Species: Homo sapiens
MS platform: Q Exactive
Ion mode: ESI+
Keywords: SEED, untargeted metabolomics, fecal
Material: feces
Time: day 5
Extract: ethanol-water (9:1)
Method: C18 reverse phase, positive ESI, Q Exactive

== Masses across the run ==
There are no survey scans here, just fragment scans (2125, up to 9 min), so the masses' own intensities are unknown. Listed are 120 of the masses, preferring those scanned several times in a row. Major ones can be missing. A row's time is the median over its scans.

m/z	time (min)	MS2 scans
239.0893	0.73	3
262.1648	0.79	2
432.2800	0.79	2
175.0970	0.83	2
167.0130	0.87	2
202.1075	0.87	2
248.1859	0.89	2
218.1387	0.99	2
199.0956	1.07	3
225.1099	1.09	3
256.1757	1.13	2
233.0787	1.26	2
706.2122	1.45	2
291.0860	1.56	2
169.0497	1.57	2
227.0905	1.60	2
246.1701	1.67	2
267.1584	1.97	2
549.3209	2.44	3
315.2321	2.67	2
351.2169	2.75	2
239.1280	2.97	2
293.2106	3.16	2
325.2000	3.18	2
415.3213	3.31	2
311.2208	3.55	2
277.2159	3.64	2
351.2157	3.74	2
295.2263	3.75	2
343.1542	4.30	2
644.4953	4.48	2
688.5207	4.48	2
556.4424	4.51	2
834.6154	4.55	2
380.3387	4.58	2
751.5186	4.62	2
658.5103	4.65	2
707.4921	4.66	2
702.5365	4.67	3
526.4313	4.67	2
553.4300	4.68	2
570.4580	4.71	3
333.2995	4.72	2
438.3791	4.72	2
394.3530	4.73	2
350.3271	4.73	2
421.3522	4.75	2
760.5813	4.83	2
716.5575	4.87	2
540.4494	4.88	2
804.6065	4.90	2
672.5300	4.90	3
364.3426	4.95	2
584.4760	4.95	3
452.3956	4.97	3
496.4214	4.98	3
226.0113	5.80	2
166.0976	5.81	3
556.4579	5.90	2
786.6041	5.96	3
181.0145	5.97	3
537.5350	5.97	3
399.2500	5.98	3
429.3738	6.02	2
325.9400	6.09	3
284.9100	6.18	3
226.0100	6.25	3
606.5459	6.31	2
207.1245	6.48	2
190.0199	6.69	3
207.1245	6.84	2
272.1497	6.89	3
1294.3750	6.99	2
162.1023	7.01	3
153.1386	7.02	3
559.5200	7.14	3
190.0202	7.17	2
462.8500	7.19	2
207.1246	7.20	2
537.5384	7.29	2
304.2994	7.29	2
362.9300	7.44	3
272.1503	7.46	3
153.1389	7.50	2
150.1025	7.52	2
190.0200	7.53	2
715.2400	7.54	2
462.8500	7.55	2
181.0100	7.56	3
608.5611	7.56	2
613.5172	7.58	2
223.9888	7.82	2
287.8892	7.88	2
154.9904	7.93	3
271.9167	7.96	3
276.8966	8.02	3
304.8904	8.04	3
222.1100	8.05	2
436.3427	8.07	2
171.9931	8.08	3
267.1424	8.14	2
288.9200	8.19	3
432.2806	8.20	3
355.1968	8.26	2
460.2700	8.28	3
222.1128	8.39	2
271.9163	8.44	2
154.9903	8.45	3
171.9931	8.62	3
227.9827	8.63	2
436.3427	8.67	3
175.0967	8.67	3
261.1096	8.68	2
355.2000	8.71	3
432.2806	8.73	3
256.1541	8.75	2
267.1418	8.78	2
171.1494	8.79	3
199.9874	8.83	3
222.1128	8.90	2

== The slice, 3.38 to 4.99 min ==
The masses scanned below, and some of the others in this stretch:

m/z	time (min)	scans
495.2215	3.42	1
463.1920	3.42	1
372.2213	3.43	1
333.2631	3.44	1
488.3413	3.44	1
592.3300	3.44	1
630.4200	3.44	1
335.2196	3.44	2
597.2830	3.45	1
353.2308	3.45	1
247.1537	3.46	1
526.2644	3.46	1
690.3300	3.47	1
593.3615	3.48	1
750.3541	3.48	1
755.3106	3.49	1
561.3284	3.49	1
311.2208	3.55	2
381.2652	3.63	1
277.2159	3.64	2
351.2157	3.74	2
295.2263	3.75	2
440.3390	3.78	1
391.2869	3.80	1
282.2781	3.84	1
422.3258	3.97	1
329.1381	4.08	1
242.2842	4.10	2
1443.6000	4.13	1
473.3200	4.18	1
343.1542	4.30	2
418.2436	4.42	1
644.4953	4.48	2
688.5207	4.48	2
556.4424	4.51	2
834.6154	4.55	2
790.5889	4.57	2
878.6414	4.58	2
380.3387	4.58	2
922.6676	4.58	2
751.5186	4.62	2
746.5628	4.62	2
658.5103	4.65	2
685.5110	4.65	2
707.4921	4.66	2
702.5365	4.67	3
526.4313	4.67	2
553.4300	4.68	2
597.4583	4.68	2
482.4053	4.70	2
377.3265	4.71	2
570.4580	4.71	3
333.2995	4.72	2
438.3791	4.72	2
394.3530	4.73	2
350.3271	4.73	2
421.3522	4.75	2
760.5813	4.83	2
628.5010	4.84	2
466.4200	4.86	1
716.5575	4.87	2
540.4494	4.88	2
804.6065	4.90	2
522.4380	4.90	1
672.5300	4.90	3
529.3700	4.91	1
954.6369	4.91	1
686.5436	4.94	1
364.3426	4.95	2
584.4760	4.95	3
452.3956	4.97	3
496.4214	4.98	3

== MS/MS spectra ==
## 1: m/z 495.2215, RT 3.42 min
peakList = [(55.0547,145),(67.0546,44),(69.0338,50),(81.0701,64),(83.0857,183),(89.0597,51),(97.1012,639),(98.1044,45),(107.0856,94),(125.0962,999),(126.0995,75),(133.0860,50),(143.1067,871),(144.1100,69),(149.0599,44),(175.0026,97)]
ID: Fragments with one fitting formula: 107.0856 C8H11+, 97.1012 C7H13+, 89.0597 C4H9O2+, 83.0857 C6H11+, 81.0701 C6H9+, 55.0547 C4H7+. Formula candidates: C25H35O10+, score 0.27.

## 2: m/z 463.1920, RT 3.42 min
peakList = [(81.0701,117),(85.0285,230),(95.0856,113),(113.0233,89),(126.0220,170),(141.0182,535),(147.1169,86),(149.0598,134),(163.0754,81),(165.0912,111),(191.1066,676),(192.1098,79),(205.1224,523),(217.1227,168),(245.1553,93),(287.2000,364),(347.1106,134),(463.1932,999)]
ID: Tentative composition C22H32NaO9+. A better scan would help confirm this. Estimated probability 0.76.
Peak formulas, by exact mass:
  81.0701 C6H9+
  85.0285 C4H5O2+
  95.0856 C7H11+
  113.0233 C5H5O3+
  141.0182 C6H5O4+
  147.1169 C11H15+
  149.0598 C9H9O2+
  163.0754 C10H11O2+
  165.0912 C10H13O2+
  191.1066 C12H15O2+
  205.1224 C13H17O2+
  217.1227 C14H17O2+
  245.1553 C16H21O2+
  347.1106 C16H20NaO7+
  463.1932 C22H32NaO9+ precursor

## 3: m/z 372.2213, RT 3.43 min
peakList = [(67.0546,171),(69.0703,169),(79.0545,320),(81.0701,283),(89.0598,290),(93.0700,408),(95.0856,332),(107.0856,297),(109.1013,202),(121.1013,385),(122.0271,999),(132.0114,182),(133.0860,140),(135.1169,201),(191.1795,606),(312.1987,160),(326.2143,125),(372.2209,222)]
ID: Likely formula C19H33NO4S ([M+H]+, ion C19H34NO4S+). Estimated probability 0.86.
Peak formulas, by exact mass:
  67.0546 C5H7+
  69.0703 C5H9+
  79.0545 C6H7+
  81.0701 C6H9+
  93.0700 C7H9+
  95.0856 C7H11+
  107.0856 C8H11+
  109.1013 C8H13+
  121.1013 C9H13+
  122.0271 C3H8NO2S+
  132.0114 C4H6NO2S+
  135.1169 C10H15+
  191.1795 C14H23+
  312.1987 C17H30NO2S+
  326.2143 C18H32NO2S+
  372.2209 C19H34NO4S+ precursor

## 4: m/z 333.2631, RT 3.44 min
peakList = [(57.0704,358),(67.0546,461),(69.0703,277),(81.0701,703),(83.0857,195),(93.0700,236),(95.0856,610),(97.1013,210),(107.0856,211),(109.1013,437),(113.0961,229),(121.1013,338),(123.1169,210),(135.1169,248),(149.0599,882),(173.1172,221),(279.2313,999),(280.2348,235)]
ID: Tentatively 9,10,11-trihydroxyoctadecanoic acid, CCCCCCCC(O)C(O)C(O)CCCCCCCC(=O)O or a related isomer (C18H36O5, [M+H]+). Estimated probability 0.68. Class: Fatty Acyls.
Structure candidates for C18H36O5 [M+H]+, most likely first:
  0.12 9,10,11-trihydroxyoctadecanoic acid, CCCCCCCC(O)C(O)C(O)CCCCCCCC(=O)O
  0.05 Isophloionolic acid, O=C(O)CCCCCCCC(O)C(O)CCCCCCCCO
  0.03 9,10,12-trihydroxyoctadecanoic acid, CCCCCCC(O)CC(O)C(O)CCCCCCCC(=O)O
  0.80 other
Peak formulas, by exact mass:
  57.0704 C4H9+
  67.0546 C5H7+
  69.0703 C5H9+
  81.0701 C6H9+
  83.0857 C6H11+
  93.0700 C7H9+
  95.0856 C7H11+
  97.1013 C7H13+
  107.0856 C8H11+
  109.1013 C8H13+
  113.0961 C7H13O+
  121.1013 C9H13+
  123.1169 C9H15+
  135.1169 C10H15+
  173.1172 C9H17O3+
  279.2313 C18H31O2+

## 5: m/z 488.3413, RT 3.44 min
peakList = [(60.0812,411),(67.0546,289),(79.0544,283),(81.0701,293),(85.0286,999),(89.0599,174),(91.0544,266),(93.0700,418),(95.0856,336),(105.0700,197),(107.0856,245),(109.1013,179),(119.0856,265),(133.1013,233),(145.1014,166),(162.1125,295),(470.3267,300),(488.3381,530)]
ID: Likely formula C29H45NO5 ([M+H]+, ion C29H46NO5+). Estimated probability 0.90. Class: Fatty Acyls.
Peak formulas, by exact mass:
  60.0812 C3H10N+
  67.0546 C5H7+
  79.0544 C6H7+
  81.0701 C6H9+
  85.0286 C4H5O2+
  91.0544 C7H7+
  93.0700 C7H9+
  95.0856 C7H11+
  105.0700 C8H9+
  107.0856 C8H11+
  109.1013 C8H13+
  119.0856 C9H11+
  133.1013 C10H13+
  145.1014 C11H13+
  162.1125 C7H16NO3+
  470.3267 C29H44NO4+
  488.3381 C29H46NO5+ precursor

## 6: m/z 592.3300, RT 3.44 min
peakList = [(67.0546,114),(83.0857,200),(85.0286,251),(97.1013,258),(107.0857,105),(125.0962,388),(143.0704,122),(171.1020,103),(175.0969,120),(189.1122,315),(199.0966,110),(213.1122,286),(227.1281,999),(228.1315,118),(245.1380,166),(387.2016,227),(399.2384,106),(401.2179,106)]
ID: Tentative composition C28H50NO12+.
Peak formulas, by exact mass:
  67.0546 C5H7+
  83.0857 C6H11+
  85.0286 C4H5O2+
  97.1013 C7H13+
  107.0857 C8H11+
  125.0962 C8H13O+
  143.0704 C7H11O3+
  171.1020 C9H15O3+
  175.0969 C8H15O4+
  189.1122 C9H17O4+
  199.0966 C10H15O4+
  213.1122 C11H17O4+
  227.1281 C12H19O4+
  245.1380 C12H21O5+
  387.2016 C19H31O8+
  399.2384 C21H35O7+
  401.2179 C20H33O8+

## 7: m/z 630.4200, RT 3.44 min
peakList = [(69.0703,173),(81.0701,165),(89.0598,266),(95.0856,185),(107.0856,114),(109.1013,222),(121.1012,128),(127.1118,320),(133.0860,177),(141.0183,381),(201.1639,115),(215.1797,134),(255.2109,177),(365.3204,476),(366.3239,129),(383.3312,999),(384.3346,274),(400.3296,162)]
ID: Likely formula C33H56O10 ([M+NH4]+, ion C33H60NO10+). Estimated probability 0.94. Class: Steroids and steroid derivatives.
Peak formulas, by exact mass:
  69.0703 C5H9+
  81.0701 C6H9+
  89.0598 C4H9O2+
  95.0856 C7H11+
  107.0856 C8H11+
  109.1013 C8H13+
  121.1012 C9H13+
  127.1118 C8H15O+
  133.0860 C6H13O3+
  141.0183 C6H5O4+
  201.1639 C15H21+
  215.1797 C16H23+
  255.2109 C19H27+

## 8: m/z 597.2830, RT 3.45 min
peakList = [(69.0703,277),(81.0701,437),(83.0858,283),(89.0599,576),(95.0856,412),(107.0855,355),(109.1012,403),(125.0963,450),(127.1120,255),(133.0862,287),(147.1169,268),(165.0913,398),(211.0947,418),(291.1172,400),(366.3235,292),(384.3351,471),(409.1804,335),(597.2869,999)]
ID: Tentative composition C26H49N2O9S2+. A better scan would help confirm this. Estimated probability 0.63.
Peak formulas, by exact mass:
  69.0703 C5H9+
  81.0701 C6H9+
  83.0858 C6H11+
  89.0599 C4H9O2+
  95.0856 C7H11+
  107.0855 C8H11+
  109.1012 C8H13+
  125.0963 C8H13O+
  127.1120 C8H15O+
  133.0862 C6H13O3+
  147.1169 C11H15+
  165.0913 C10H13O2+
  211.0947 C7H19N2OS2+
  409.1804 C17H33N2O5S2+
  597.2869 C26H49N2O9S2+ precursor

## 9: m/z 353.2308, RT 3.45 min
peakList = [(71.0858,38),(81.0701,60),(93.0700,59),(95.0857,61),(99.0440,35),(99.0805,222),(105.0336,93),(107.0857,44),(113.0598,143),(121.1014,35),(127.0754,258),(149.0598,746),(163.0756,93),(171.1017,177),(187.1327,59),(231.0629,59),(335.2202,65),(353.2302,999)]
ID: Tentative composition C18H34NaO5+. Estimated probability 0.79.
Peak formulas, by exact mass:
  71.0858 C5H11+
  81.0701 C6H9+
  93.0700 C7H9+
  95.0857 C7H11+
  99.0440 C5H7O2+
  99.0805 C6H11O+
  105.0336 C7H5O+
  107.0857 C8H11+
  113.0598 C6H9O2+
  121.1014 C9H13+
  127.0754 C7H11O2+
  149.0598 C9H9O2+
  163.0756 C10H11O2+
  171.1017 C9H15O3+
  187.1327 C10H19O3+
  335.2202 C18H32NaO4+
  353.2302 C18H34NaO5+ precursor

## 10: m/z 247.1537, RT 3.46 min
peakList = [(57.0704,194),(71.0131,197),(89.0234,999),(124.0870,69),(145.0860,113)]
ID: [M+H]+ of C12H22O5; best candidate, uncertain: dibutyl (s)-malate, CCCCOC(=O)CC(O)C(=O)OCCCC. Estimated probability 0.67. Class: Hydroxy acids and derivatives.
Structure candidates for C12H22O5 [M+H]+, most likely first:
  0.67 dibutyl (s)-malate, CCCCOC(=O)CC(O)C(=O)OCCCC
  0.33 other
Peak formulas, by exact mass:
  57.0704 C4H9+
  71.0131 C3H3O2+
  89.0234 C3H5O3+
  145.0860 C7H13O3+

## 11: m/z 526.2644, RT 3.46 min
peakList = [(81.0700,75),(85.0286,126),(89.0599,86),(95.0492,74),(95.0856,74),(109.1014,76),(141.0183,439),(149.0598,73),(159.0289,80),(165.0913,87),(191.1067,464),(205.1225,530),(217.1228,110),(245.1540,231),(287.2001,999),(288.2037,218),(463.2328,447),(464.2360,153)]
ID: Likely formula C26H36O10 ([M+NH4]+, ion C26H40NO10+). Estimated probability 0.85. Class: Prenol lipids.
Peak formulas, by exact mass:
  81.0700 C6H9+
  85.0286 C4H5O2+
  89.0599 C4H9O2+
  95.0492 C6H7O+
  95.0856 C7H11+
  109.1014 C8H13+
  141.0183 C6H5O4+
  149.0598 C9H9O2+
  159.0289 C6H7O5+
  165.0913 C10H13O2+
  191.1067 C12H15O2+
  205.1225 C13H17O2+
  217.1228 C14H17O2+
  245.1540 C16H21O2+
  287.2001 C19H27O2+
  463.2328 C25H35O8+

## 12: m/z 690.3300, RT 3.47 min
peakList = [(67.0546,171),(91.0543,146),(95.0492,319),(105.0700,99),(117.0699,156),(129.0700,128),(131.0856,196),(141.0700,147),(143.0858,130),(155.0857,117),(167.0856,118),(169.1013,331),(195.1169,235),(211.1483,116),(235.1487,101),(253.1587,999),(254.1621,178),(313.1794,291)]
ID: Likely formula C32H48O15 ([M+NH4]+, ion C32H52NO15+). Estimated probability 0.82.
Peak formulas, by exact mass:
  67.0546 C5H7+
  91.0543 C7H7+
  95.0492 C6H7O+
  105.0700 C8H9+
  117.0699 C9H9+
  129.0700 C10H9+
  131.0856 C10H11+
  141.0700 C11H9+
  143.0858 C11H11+
  155.0857 C12H11+
  167.0856 C13H11+
  169.1013 C13H13+
  195.1169 C15H15+
  211.1483 C16H19+
  235.1487 C18H19+
  253.1587 C18H21O+
  313.1794 C20H25O3+

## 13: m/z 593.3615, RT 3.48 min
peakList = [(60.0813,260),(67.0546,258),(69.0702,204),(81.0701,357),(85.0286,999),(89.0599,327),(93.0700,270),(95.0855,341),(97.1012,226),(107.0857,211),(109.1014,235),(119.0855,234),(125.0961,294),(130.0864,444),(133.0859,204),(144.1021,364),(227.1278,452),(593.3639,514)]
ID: Fragments with one fitting formula: 119.0855 C9H11+, 109.1014 C8H13+, 107.0857 C8H11+, 97.1012 C7H13+, 95.0855 C7H11+, 93.0700 C7H9+, 89.0599 C4H9O2+, 85.0286 C4H5O2+, 81.0701 C6H9+, 69.0702 C5H9+, 67.0546 C5H7+, 60.0813 C3H10N+. Commonly read as 89.0599 (polyethylene glycol unit), 85.0286 (the acylcarnitine marker), though other structures fit.

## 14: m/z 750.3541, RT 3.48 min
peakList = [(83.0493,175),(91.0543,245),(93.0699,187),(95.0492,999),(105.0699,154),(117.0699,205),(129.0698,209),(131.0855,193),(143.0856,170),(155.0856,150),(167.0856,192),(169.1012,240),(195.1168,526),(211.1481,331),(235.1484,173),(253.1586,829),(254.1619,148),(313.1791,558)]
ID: Likely formula C34H52O17 ([M+NH4]+, ion C34H56NO17+). Estimated probability 0.75.
Peak formulas, by exact mass:
  83.0493 C5H7O+
  91.0543 C7H7+
  93.0699 C7H9+
  95.0492 C6H7O+
  105.0699 C8H9+
  117.0699 C9H9+
  129.0698 C10H9+
  131.0855 C10H11+
  143.0856 C11H11+
  155.0856 C12H11+
  167.0856 C13H11+
  169.1012 C13H13+
  195.1168 C15H15+
  211.1481 C16H19+
  235.1484 C18H19+
  253.1586 C18H21O+
  313.1791 C20H25O3+

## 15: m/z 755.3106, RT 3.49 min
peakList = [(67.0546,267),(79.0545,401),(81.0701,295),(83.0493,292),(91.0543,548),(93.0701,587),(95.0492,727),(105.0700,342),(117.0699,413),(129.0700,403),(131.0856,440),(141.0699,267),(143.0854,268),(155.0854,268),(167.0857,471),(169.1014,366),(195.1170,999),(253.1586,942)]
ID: Appears at about the same time as scan 14, and together they fit one molecule, C34H52O17, as [M+NH4]+ there and [M+Na]+ here. That would make the ion C34H52NaO17+.
Peak formulas, by exact mass:
  67.0546 C5H7+
  79.0545 C6H7+
  81.0701 C6H9+
  83.0493 C5H7O+
  91.0543 C7H7+
  93.0701 C7H9+
  95.0492 C6H7O+
  105.0700 C8H9+
  117.0699 C9H9+
  129.0700 C10H9+
  131.0856 C10H11+
  141.0699 C11H9+
  143.0854 C11H11+
  155.0854 C12H11+
  167.0857 C13H11+
  169.1014 C13H13+
  195.1170 C15H15+
  253.1586 C18H21O+

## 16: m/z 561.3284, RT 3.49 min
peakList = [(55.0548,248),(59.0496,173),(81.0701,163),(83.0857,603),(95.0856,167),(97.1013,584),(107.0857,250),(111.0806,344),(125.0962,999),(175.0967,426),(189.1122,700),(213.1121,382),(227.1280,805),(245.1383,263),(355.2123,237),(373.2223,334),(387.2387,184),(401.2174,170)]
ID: Tentative composition C28H49O11+.
Peak formulas, by exact mass:
  55.0548 C4H7+
  59.0496 C3H7O+
  81.0701 C6H9+
  83.0857 C6H11+
  95.0856 C7H11+
  97.1013 C7H13+
  107.0857 C8H11+
  111.0806 C7H11O+
  125.0962 C8H13O+
  175.0967 C8H15O4+
  189.1122 C9H17O4+
  213.1121 C11H17O4+
  227.1280 C12H19O4+
  245.1383 C12H21O5+
  355.2123 C19H31O6+
  373.2223 C19H33O7+
  387.2387 C20H35O7+
  401.2174 C20H33O8+

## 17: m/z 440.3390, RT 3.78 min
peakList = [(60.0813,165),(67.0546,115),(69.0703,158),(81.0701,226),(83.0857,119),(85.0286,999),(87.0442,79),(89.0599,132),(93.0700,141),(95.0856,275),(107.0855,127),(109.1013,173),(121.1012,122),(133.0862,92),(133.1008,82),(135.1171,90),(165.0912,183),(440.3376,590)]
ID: Fragments are those of a acylcarnitine. Mass fits CAR 18:2;O, C25H45NO5, as [M+H]+. The places of the oxygens and of any double bond are not determined.
Peak formulas, by exact mass:
  60.0813 C3H10N+
  67.0546 C5H7+
  69.0703 C5H9+
  81.0701 C6H9+
  83.0857 C6H11+
  85.0286 C4H5O2+
  87.0442 C4H7O2+
  93.0700 C7H9+
  95.0856 C7H11+
  107.0855 C8H11+
  109.1013 C8H13+
  121.1012 C9H13+
  133.1008 C10H13+
  135.1171 C10H15+
  165.0912 C10H13O2+
  440.3376 C25H46NO5+ precursor

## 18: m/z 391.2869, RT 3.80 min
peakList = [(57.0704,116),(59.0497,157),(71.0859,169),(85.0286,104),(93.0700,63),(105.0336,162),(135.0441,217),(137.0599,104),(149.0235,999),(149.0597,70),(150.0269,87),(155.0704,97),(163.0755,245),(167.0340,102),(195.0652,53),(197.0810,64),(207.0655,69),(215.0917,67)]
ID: Tentative composition C24H39O4+. Estimated probability 0.66. Class: Benzene and substituted derivatives.
Peak formulas, by exact mass:
  57.0704 C4H9+
  59.0497 C3H7O+
  71.0859 C5H11+
  85.0286 C4H5O2+
  93.0700 C7H9+
  105.0336 C7H5O+
  135.0441 C8H7O2+
  137.0599 C8H9O2+
  149.0235 C8H5O3+
  149.0597 C9H9O2+
  155.0704 C8H11O3+
  163.0755 C10H11O2+
  167.0340 C8H7O4+
  195.0652 C10H11O4+
  197.0810 C10H13O4+
  207.0655 C11H11O4+

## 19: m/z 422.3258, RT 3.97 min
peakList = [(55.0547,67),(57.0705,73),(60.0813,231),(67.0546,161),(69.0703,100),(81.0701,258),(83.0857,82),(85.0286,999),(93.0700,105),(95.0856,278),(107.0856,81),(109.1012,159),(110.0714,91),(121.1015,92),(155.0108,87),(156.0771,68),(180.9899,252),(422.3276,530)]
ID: The ion is C25H44NO4+. Estimated probability 1.00. Class: Fatty Acyls.
Peak formulas, by exact mass:
  55.0547 C4H7+
  57.0705 C4H9+
  60.0813 C3H10N+
  67.0546 C5H7+
  69.0703 C5H9+
  81.0701 C6H9+
  83.0857 C6H11+
  85.0286 C4H5O2+
  93.0700 C7H9+
  95.0856 C7H11+
  107.0856 C8H11+
  109.1012 C8H13+
  121.1015 C9H13+
  422.3276 C25H44NO4+ precursor

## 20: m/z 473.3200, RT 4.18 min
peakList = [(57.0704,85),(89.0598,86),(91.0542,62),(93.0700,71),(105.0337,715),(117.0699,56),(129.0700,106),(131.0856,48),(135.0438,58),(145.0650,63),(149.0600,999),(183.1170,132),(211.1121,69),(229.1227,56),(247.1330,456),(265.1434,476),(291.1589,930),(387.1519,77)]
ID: Fragments with one fitting formula: 129.0700 C10H9+, 117.0699 C9H9+, 93.0700 C7H9+, 91.0542 C7H7+, 89.0598 C4H9O2+, 57.0704 C4H9+.

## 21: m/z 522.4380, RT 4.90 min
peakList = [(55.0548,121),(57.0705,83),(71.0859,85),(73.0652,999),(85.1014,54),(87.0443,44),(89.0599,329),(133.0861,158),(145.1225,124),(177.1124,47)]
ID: Formula candidates: C28H60NO7+, score 0.61. Top candidate: [M+NH4]+ of C28H56O7. If C28H60NO7+: fragments: 145.1225 C8H17O2+, 87.0443 C4H7O2+, 85.1014 C6H13+, 73.0652 C4H9O+, 71.0859 C5H11+, 57.0705 C4H9+, 55.0548 C4H7+.

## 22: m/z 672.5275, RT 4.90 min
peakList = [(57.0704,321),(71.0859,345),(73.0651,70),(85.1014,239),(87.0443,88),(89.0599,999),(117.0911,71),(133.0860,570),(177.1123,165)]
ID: Tentatively CCCCCCCCCCCCCCOCCOCCOCCOCCOCCOCCOCCOCCOCCOCCO or a related isomer (C34H70O11, [M+NH4]+). Estimated probability 0.59. Class: Organooxygen compounds.
Peak formulas, by exact mass:
  57.0704 C4H9+
  71.0859 C5H11+
  73.0651 C4H9O+
  85.1014 C6H13+
  87.0443 C4H7O2+
  89.0599 C4H9O2+
  117.0911 C6H13O2+
  133.0860 C6H13O3+
  177.1123 C8H17O4+

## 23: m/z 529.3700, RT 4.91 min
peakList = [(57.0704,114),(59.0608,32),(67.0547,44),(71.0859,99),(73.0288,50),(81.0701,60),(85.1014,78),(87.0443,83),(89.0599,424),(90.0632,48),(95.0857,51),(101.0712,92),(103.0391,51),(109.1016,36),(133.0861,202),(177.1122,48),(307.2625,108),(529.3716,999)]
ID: Likely formula C27H54O8 ([M+Na]+, ion C27H54NaO8+). This ion alone may not settle the call. Estimated probability 0.83.
Peak formulas, by exact mass:
  57.0704 C4H9+
  67.0547 C5H7+
  71.0859 C5H11+
  73.0288 C3H5O2+
  81.0701 C6H9+
  85.1014 C6H13+
  87.0443 C4H7O2+
  95.0857 C7H11+
  103.0391 C4H7O3+
  109.1016 C8H13+
  307.2625 C18H36NaO2+
  529.3716 C27H54NaO8+ precursor

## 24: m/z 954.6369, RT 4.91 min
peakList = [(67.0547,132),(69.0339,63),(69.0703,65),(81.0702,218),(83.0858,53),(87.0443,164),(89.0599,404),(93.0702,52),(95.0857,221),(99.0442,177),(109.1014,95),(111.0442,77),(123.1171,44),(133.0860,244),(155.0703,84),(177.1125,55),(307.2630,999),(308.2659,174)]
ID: Tentative composition C48H92NO17+. Estimated probability 0.56.
Peak formulas, by exact mass:
  67.0547 C5H7+
  69.0339 C4H5O+
  69.0703 C5H9+
  81.0702 C6H9+
  83.0858 C6H11+
  87.0443 C4H7O2+
  89.0599 C4H9O2+
  93.0702 C7H9+
  95.0857 C7H11+
  99.0442 C5H7O2+
  109.1014 C8H13+
  111.0442 C6H7O2+
  123.1171 C9H15+
  133.0860 C6H13O3+
  155.0703 C8H11O3+
  177.1125 C8H17O4+
  307.2630 C20H35O2+

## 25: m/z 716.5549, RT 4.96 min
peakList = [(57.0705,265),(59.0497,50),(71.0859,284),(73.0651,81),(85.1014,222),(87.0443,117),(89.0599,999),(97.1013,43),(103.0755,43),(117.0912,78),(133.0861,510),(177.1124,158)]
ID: Tentatively CCCCCCCCCCCCCCOCCOCCOCCOCCOCCOCCOCCOCCOCCOCCOCCO or a related isomer (C36H74O12, [M+NH4]+). Estimated probability 0.56. Class: Organooxygen compounds.
Peak formulas, by exact mass:
  57.0705 C4H9+
  59.0497 C3H7O+
  71.0859 C5H11+
  73.0651 C4H9O+
  85.1014 C6H13+
  87.0443 C4H7O2+
  89.0599 C4H9O2+
  97.1013 C7H13+
  103.0755 C5H11O2+
  117.0912 C6H13O2+
  133.0861 C6H13O3+
  177.1124 C8H17O4+

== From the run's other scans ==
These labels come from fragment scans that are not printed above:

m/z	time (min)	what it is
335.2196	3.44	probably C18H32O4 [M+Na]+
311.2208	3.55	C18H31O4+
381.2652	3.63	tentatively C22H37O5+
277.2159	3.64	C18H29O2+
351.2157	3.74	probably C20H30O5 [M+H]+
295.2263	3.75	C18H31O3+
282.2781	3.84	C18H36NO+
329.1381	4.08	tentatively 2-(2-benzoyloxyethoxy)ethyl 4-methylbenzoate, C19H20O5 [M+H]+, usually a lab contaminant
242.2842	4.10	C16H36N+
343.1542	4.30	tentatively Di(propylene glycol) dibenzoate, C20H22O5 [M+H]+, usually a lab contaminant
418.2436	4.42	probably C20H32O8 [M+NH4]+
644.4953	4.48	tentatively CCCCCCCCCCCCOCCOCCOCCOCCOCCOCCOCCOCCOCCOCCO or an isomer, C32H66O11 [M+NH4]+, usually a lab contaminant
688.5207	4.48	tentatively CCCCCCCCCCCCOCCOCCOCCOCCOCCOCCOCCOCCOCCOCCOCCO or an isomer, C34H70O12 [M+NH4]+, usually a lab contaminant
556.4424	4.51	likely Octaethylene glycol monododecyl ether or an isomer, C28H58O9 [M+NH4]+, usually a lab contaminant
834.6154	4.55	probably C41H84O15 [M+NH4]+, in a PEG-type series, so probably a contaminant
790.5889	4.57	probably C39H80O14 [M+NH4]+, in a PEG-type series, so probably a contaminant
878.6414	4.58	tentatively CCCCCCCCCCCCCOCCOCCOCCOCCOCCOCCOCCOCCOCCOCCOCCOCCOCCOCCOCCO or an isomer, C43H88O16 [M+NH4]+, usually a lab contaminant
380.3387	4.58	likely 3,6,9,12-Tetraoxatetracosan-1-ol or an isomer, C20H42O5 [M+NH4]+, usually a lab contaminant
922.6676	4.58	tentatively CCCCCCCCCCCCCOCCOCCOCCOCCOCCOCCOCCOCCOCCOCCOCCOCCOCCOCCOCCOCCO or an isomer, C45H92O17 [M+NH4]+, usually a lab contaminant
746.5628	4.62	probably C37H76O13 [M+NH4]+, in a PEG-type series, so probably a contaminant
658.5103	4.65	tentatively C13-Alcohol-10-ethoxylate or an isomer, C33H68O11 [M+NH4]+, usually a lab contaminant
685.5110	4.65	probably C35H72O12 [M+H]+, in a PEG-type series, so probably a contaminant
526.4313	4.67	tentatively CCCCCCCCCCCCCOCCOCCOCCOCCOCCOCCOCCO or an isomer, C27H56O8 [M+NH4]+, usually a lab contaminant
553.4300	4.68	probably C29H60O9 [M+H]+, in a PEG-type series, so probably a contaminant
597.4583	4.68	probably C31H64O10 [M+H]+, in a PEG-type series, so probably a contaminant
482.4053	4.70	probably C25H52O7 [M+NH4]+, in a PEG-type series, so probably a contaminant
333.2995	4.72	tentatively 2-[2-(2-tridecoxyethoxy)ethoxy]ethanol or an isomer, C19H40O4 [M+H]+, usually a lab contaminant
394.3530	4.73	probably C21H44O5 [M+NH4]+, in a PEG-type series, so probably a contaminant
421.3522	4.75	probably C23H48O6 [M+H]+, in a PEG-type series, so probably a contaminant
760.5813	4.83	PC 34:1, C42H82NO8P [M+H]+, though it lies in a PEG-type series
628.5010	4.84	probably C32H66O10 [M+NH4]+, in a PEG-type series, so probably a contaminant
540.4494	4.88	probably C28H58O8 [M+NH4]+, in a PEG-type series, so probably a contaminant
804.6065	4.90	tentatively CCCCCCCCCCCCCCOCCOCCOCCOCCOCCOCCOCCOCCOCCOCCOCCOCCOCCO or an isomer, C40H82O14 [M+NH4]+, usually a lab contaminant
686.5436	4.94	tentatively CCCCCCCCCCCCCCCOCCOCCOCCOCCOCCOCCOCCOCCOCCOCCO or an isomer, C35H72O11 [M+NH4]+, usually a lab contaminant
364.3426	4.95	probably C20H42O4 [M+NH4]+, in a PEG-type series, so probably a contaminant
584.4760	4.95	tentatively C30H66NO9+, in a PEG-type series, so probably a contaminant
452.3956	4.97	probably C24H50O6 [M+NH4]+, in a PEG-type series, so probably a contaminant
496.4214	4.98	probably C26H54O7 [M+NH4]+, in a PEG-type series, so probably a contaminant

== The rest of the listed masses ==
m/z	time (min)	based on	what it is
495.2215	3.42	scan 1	unassigned
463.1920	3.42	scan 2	tentatively C22H32NaO9+
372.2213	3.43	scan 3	probably C19H33NO4S [M+H]+
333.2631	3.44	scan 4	tentatively 9,10,11-trihydroxyoctadecanoic acid or an isomer, C18H36O5 [M+H]+
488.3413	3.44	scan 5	probably C29H45NO5 [M+H]+
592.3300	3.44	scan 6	tentatively C28H50NO12+
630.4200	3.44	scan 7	probably C33H56O10 [M+NH4]+
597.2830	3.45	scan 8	tentatively C26H49N2O9S2+
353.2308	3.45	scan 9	tentatively C18H34NaO5+
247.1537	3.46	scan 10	tentatively dibutyl (s)-malate, C12H22O5 [M+H]+, usually a lab contaminant
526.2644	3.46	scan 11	probably C26H36O10 [M+NH4]+
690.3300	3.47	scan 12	probably C32H48O15 [M+NH4]+
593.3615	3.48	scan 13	unassigned
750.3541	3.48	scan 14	probably C34H52O17 [M+NH4]+
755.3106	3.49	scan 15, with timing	probably [M+Na]+ of the molecule that gives 750.3541 (C34H52O17)
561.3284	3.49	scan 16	tentatively C28H49O11+
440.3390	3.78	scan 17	CAR 18:2;O, C25H45NO5 [M+H]+
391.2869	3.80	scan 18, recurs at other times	tentatively C24H39O4+ (perhaps background, or a peak's tail)
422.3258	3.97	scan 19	C25H44NO4+
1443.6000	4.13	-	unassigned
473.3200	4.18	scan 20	unassigned
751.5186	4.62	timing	probably [M+Na]+ of the molecule that gives 746.5628 (C37H76O13), in a PEG-type series, so probably a contaminant
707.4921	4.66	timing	probably [M+Na]+ of the molecule that gives 685.5110 (C35H72O12), in a PEG-type series, so probably a contaminant
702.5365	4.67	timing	probably [M+NH4]+ of the molecule that gives 685.5110 (C35H72O12), in a PEG-type series, so probably a contaminant
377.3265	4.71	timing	probably [M+H]+ of the molecule that gives 394.3530 (C21H44O5), in a PEG-type series, so probably a contaminant
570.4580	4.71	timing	probably [M+NH4]+ of the molecule that gives 553.4300 (C29H60O9), in a PEG-type series, so probably a contaminant
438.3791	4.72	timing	probably [M+NH4]+ of the molecule that gives 421.3522 (C23H48O6), in a PEG-type series, so probably a contaminant
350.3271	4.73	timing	probably [M+NH4]+ of the molecule that gives 333.2995 (tentatively 2-[2-(2-tridecoxyethoxy)ethoxy]ethanol or an isomer), usually a lab contaminant
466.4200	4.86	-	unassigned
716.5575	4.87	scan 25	tentatively CCCCCCCCCCCCCCOCCOCCOCCOCCOCCOCCOCCOCCOCCOCCOCCO or an isomer, C36H74O12 [M+NH4]+, usually a lab contaminant
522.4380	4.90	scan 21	unassigned
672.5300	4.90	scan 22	tentatively CCCCCCCCCCCCCCOCCOCCOCCOCCOCCOCCOCCOCCOCCOCCO or an isomer, C34H70O11 [M+NH4]+, usually a lab contaminant
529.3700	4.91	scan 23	probably C27H54O8 [M+Na]+
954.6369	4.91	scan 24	tentatively C48H92NO17+

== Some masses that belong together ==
- At 3.48 min, 2 masses probably come from one molecule, C34H52O17: 750.3541 [M+NH4]+ and 755.3106 [M+Na]+.
- At 4.62 min, 2 masses probably come from one molecule, C37H76O13, in a PEG-type series, so probably a contaminant: 746.5628 [M+NH4]+ and 751.5186 [M+Na]+.
- At 4.65 min, 3 masses probably come from one molecule, C35H72O12, in a PEG-type series, so probably a contaminant: 685.5110 [M+H]+, 707.4921 [M+Na]+ and 702.5365 [M+NH4]+.
- At 4.68 min, 2 masses probably come from one molecule, C29H60O9, in a PEG-type series, so probably a contaminant: 553.4300 [M+H]+ and 570.4580 [M+NH4]+.
- At 4.72 min, 2 masses probably come from one molecule, tentatively 2-[2-(2-tridecoxyethoxy)ethoxy]ethanol or an isomer (C19H40O4), usually a lab contaminant: 333.2995 [M+H]+ and 350.3271 [M+NH4]+.
- At 4.73 min, 2 masses probably come from one molecule, C21H44O5, in a PEG-type series, so probably a contaminant: 394.3530 [M+NH4]+ and 377.3265 [M+H]+.
- At 4.75 min, 2 masses probably come from one molecule, C23H48O6, in a PEG-type series, so probably a contaminant: 421.3522 [M+H]+ and 438.3791 [M+NH4]+.